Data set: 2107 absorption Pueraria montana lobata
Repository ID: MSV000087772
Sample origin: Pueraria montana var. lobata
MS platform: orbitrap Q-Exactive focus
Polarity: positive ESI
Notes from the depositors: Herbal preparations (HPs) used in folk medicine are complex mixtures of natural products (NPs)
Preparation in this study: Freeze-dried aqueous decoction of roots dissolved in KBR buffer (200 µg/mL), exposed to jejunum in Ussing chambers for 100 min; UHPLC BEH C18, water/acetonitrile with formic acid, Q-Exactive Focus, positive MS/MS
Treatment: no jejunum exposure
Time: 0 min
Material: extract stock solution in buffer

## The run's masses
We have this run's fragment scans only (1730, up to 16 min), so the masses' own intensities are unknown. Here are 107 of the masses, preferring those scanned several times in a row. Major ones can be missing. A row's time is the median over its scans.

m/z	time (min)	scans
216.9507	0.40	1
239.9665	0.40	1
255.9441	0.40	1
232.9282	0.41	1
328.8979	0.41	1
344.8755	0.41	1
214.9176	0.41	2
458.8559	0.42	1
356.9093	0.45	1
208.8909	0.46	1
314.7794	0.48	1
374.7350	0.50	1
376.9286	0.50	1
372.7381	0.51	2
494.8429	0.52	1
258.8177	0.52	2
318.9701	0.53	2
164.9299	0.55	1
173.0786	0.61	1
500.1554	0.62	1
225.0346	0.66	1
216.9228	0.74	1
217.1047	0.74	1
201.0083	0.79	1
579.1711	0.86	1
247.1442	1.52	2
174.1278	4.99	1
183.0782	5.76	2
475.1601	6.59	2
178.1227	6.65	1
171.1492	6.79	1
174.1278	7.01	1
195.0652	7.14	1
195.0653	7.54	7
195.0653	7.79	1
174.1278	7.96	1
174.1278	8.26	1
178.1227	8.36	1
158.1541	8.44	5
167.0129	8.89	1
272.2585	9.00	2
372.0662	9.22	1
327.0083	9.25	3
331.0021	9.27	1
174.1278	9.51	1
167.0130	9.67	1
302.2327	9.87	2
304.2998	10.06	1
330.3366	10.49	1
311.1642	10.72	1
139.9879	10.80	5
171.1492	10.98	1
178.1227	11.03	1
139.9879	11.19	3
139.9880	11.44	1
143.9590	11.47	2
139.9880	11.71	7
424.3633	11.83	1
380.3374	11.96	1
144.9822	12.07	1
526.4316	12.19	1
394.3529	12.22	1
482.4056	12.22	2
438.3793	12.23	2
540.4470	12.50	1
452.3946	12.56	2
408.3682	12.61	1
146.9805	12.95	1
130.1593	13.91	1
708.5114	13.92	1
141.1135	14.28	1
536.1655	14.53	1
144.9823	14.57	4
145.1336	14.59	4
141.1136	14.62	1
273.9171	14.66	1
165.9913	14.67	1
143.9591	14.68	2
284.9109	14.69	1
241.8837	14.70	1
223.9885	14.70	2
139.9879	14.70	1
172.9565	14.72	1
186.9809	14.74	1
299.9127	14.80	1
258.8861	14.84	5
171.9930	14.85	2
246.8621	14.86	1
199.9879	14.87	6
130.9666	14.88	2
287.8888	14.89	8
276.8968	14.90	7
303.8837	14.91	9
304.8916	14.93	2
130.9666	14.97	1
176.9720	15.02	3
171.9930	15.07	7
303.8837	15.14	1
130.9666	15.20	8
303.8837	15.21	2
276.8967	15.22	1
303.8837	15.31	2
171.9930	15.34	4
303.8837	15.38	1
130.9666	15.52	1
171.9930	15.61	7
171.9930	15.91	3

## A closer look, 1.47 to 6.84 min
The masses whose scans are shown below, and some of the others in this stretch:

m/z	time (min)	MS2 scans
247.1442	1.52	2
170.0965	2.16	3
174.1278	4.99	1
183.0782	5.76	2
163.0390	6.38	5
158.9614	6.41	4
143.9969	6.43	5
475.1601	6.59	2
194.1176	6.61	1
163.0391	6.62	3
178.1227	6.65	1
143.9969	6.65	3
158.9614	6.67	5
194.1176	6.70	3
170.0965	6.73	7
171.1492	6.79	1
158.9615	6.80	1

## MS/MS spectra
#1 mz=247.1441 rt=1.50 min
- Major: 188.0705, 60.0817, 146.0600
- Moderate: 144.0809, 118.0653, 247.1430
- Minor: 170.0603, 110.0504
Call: Neutral formula C14H18N2O2 ([M+H]+); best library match Hypaphorine, SMILES C[N+](C)(C)C(Cc1c[nH]c2ccccc12)C(=O)[O-].
Assigned peaks: 247.1430: C14H19N2O2+ precursor; 188.0705: C11H10NO2+ loss of C3H9N; 170.0603: C11H8NO+; 146.0600: C9H8NO+ loss of C5H11NO; 144.0809: C10H10N+ loss of C4H9NO2; 118.0653: C8H8N+ from *c1c[nH]c2ccccc12; 60.0817: C3H10N+ protonated trimethylamine

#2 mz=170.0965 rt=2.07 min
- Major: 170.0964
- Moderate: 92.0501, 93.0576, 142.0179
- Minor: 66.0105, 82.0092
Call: Ion formula C12H12N+; adduct and structure open. Estimated probability 1.00.
Assigned peaks: 170.0964: C12H12N+ precursor; 93.0576: C6H7N+•; 92.0501: C6H6N+ loss of C6H6

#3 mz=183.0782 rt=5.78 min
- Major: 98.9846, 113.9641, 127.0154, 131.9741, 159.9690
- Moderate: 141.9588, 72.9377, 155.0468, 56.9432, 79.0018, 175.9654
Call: C6H15O4P, seen as [M+H]+; assigned to Triethyl phosphate, CCOP(=O)(OCC)OCC. Estimated probability 0.95.
Candidates for C6H15O4P [M+H]+, with the chance of each: Triethyl phosphate, CCOP(=O)(OCC)OCC (95%); not listed (5%)
Assigned peaks: 155.0468: C4H12O4P+ loss of C2H4; 127.0154: C2H8O4P+ loss of C4H8; 98.9846: H4O4P+ loss of C6H12

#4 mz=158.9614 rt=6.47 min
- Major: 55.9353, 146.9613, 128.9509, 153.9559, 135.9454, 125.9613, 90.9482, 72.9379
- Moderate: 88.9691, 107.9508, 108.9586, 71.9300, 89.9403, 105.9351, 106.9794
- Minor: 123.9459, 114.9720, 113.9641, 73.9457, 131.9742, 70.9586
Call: Reads as salt cluster ion. Estimated probability 0.80.

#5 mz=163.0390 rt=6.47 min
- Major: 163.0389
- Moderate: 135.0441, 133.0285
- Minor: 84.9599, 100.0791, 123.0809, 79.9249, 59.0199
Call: Ion formula C9H7O3+; adduct and structure open. Estimated probability 0.98.
Candidates, with the chance of each: 3-hydroxy-4-methoxy-3H-2-benzofuran-1-one, COc1cccc2c1C(O)OC2=O as [M+H-H2O]+ (20%); 2-benzofuran-1-yl formate, O=COc1occ2ccccc12 as [M+H]+ (3%); not listed (77%)
Assigned peaks: 163.0389: C9H7O3+ precursor; 135.0441: C8H7O2+ loss of CO; 133.0285: C8H5O2+ loss of CH2O

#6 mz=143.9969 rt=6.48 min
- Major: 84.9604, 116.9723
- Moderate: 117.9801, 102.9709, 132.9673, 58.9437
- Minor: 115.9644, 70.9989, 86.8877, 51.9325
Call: Reads as inorganic or metal-containing ion. Estimated probability 0.80.

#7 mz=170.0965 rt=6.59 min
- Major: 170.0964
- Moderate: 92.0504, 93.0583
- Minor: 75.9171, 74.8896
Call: Ion formula C12H12N+; adduct and structure open. This scan alone may not settle the call. Estimated probability 0.98.
Assigned peaks: 170.0964: C12H12N+ precursor; 93.0583: C6H7N+•; 92.0504: C6H6N+ loss of C6H6

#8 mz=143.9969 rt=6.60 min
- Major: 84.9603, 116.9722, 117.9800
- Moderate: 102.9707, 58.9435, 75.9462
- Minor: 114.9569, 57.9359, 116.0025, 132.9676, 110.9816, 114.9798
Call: Reads as inorganic or metal-containing ion. Estimated probability 0.80.

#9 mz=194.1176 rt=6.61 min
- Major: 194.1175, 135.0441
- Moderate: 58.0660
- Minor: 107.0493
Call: [M]+ of C11H16NO2; best candidate, uncertain: (4-carboxyphenyl)methyl-trimethylazanium, C[N+](C)(C)Cc1ccc(C(=O)O)cc1. Estimated probability 0.58.
Candidates for C11H16NO2 [M]+, with the chance of each: (4-carboxyphenyl)methyl-trimethylazanium, C[N+](C)(C)Cc1ccc(C(=O)O)cc1 (58%); (3-carboxyphenyl)methyl-trimethylazanium, C[N+](C)(C)Cc1cccc(C(=O)O)c1 (6%); not listed (36%)
Assigned peaks: 194.1175: C11H16NO2+ precursor; 135.0441: C8H7O2+ loss of C3H9N; 107.0493: C7H7O+ loss of C4H9NO; 58.0660: C3H8N+ loss of C8H8O2

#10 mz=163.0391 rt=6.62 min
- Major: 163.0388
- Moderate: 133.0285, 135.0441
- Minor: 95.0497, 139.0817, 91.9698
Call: [M+H]+ of C9H6O3; best candidate, uncertain: 4-Methylphthalic anhydride, Cc1ccc2c(c1)C(=O)OC2=O. Estimated probability 0.51.
Candidates, with the chance of each: 4-Methylphthalic anhydride, Cc1ccc2c(c1)C(=O)OC2=O as [M+H]+ (51%); 3-hydroxy-4-methoxy-3H-2-benzofuran-1-one, COc1cccc2c1C(O)OC2=O as [M+H-H2O]+ (10%); not listed (39%)
Assigned peaks: 163.0388: C9H7O3+ precursor; 135.0441: C8H7O2+ loss of CO; 133.0285: C8H5O2+ loss of CH2O

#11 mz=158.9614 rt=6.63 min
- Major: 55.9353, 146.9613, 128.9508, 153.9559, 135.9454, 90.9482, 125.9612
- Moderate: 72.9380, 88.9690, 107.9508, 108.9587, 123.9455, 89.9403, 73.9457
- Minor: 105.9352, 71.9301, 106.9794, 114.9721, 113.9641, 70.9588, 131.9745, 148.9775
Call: Reads as salt cluster ion. Estimated probability 0.80.

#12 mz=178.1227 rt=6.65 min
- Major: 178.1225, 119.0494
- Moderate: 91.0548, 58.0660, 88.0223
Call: Ion formula C11H16NO+; adduct and structure open. Estimated probability 1.00.
Candidates for C11H16NO [M]+, with the chance of each: (3-formylphenyl)methyl-trimethylazanium, C[N+](C)(C)Cc1cccc(C=O)c1 (18%); (2-formylphenyl)methyl-trimethylazanium, C[N+](C)(C)Cc1ccccc1C=O (18%); trimethyl(phenacyl)azanium, C[N+](C)(C)CC(=O)c1ccccc1 (16%); (4-formylphenyl)methyl-trimethylazanium, C[N+](C)(C)Cc1ccc(C=O)cc1 (4%); not listed (44%)
Assigned peaks: 178.1225: C11H16NO+ precursor; 119.0494: C8H7O+ loss of C3H9N; 91.0548: C7H7+ loss of C4H9NO; 58.0660: C3H8N+ loss of C8H8O

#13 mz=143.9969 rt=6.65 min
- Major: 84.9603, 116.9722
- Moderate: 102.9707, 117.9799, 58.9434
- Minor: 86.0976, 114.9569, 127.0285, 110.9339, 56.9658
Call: Reads as inorganic or metal-containing ion. Estimated probability 0.80.

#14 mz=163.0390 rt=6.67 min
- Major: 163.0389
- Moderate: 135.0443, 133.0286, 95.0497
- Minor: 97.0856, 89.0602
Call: [M+H]+ of C9H6O3; best candidate, uncertain: 4-Methylphthalic anhydride, Cc1ccc2c(c1)C(=O)OC2=O. Estimated probability 0.51.
Candidates, with the chance of each: 4-Methylphthalic anhydride, Cc1ccc2c(c1)C(=O)OC2=O as [M+H]+ (51%); 3-hydroxy-4-methoxy-3H-2-benzofuran-1-one, COc1cccc2c1C(O)OC2=O as [M+H-H2O]+ (13%); 3-(furan-2-yl)furan-2-carbaldehyde, O=Cc1occc1-c1ccco1 as [M+H]+ (6%); not listed (30%)
Assigned peaks: 163.0389: C9H7O3+ precursor; 135.0443: C8H7O2+ loss of CO; 133.0286: C8H5O2+ loss of CH2O

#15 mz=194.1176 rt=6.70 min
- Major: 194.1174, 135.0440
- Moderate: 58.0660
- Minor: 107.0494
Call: [M]+ of C11H16NO2; best candidate, uncertain: (4-carboxyphenyl)methyl-trimethylazanium, C[N+](C)(C)Cc1ccc(C(=O)O)cc1. Estimated probability 0.58.
Candidates for C11H16NO2 [M]+, with the chance of each: (4-carboxyphenyl)methyl-trimethylazanium, C[N+](C)(C)Cc1ccc(C(=O)O)cc1 (58%); (3-carboxyphenyl)methyl-trimethylazanium, C[N+](C)(C)Cc1cccc(C(=O)O)c1 (6%); not listed (36%)
Assigned peaks: 194.1174: C11H16NO2+ precursor; 135.0440: C8H7O2+ loss of C3H9N; 107.0494: C7H7O+ loss of C4H9NO; 58.0660: C3H8N+ loss of C8H8O2

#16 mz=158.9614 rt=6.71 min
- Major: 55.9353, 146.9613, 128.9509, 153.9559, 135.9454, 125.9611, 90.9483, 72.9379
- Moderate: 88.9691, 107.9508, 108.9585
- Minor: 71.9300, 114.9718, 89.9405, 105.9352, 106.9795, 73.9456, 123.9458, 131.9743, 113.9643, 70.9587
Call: Reads as salt cluster ion. Estimated probability 0.80.

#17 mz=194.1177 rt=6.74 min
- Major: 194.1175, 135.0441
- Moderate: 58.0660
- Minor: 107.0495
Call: [M]+ of C11H16NO2; best candidate, uncertain: (4-carboxyphenyl)methyl-trimethylazanium, C[N+](C)(C)Cc1ccc(C(=O)O)cc1. Estimated probability 0.58.
Candidates for C11H16NO2 [M]+, with the chance of each: (4-carboxyphenyl)methyl-trimethylazanium, C[N+](C)(C)Cc1ccc(C(=O)O)cc1 (58%); (3-carboxyphenyl)methyl-trimethylazanium, C[N+](C)(C)Cc1cccc(C(=O)O)c1 (6%); not listed (36%)
Assigned peaks: 194.1175: C11H16NO2+ precursor; 135.0441: C8H7O2+ loss of C3H9N; 107.0495: C7H7O+ loss of C4H9NO; 58.0660: C3H8N+ loss of C8H8O2

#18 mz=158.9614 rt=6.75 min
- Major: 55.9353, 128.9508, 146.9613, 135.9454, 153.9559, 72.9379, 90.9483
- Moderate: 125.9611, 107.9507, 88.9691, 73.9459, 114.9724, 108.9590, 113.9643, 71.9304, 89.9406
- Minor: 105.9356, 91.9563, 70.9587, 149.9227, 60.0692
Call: Reads as salt cluster ion. Estimated probability 0.80.

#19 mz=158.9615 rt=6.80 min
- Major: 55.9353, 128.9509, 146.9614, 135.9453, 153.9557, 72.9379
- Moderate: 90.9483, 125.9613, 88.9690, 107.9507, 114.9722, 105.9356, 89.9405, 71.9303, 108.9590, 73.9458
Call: Reads as salt cluster ion. Estimated probability 0.80.

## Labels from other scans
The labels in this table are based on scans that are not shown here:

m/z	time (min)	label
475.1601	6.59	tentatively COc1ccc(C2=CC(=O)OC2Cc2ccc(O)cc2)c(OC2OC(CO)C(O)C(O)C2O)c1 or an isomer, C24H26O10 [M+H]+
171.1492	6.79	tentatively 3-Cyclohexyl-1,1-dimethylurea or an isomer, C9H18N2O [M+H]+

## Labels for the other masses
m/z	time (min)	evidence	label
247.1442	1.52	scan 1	putatively Hypaphorine, C14H18N2O2 [M+H]+
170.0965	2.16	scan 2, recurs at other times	C12H12N+ (perhaps background, or a peak's tail)
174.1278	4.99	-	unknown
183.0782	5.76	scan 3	Triethyl phosphate, C6H15O4P [M+H]+, usually a lab contaminant
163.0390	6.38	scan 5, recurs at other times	C9H7O3+ (perhaps background, or a peak's tail)
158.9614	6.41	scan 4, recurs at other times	probably a salt cluster ion (perhaps background, or a peak's tail)
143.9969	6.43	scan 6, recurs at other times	probably an inorganic or metal-containing ion (perhaps background, or a peak's tail)
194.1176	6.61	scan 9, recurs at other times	tentatively (4-carboxyphenyl)methyl-trimethylazanium, C11H16NO2 [M]+, usually a lab contaminant (perhaps background, or a peak's tail)
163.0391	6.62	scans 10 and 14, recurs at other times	tentatively 4-Methylphthalic anhydride, C9H6O3 [M+H]+, usually a lab contaminant (perhaps background, or a peak's tail)
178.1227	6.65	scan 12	C11H16NO+
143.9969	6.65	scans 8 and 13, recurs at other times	probably an inorganic or metal-containing ion (perhaps background, or a peak's tail)
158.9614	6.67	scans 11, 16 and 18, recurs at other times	probably a salt cluster ion (perhaps background, or a peak's tail)
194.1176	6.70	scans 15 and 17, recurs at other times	tentatively (4-carboxyphenyl)methyl-trimethylazanium, C11H16NO2 [M]+, usually a lab contaminant (perhaps background, or a peak's tail)
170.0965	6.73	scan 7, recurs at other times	probably C12H12N+ (perhaps background, or a peak's tail)
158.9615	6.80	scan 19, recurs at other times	probably a salt cluster ion (perhaps background, or a peak's tail)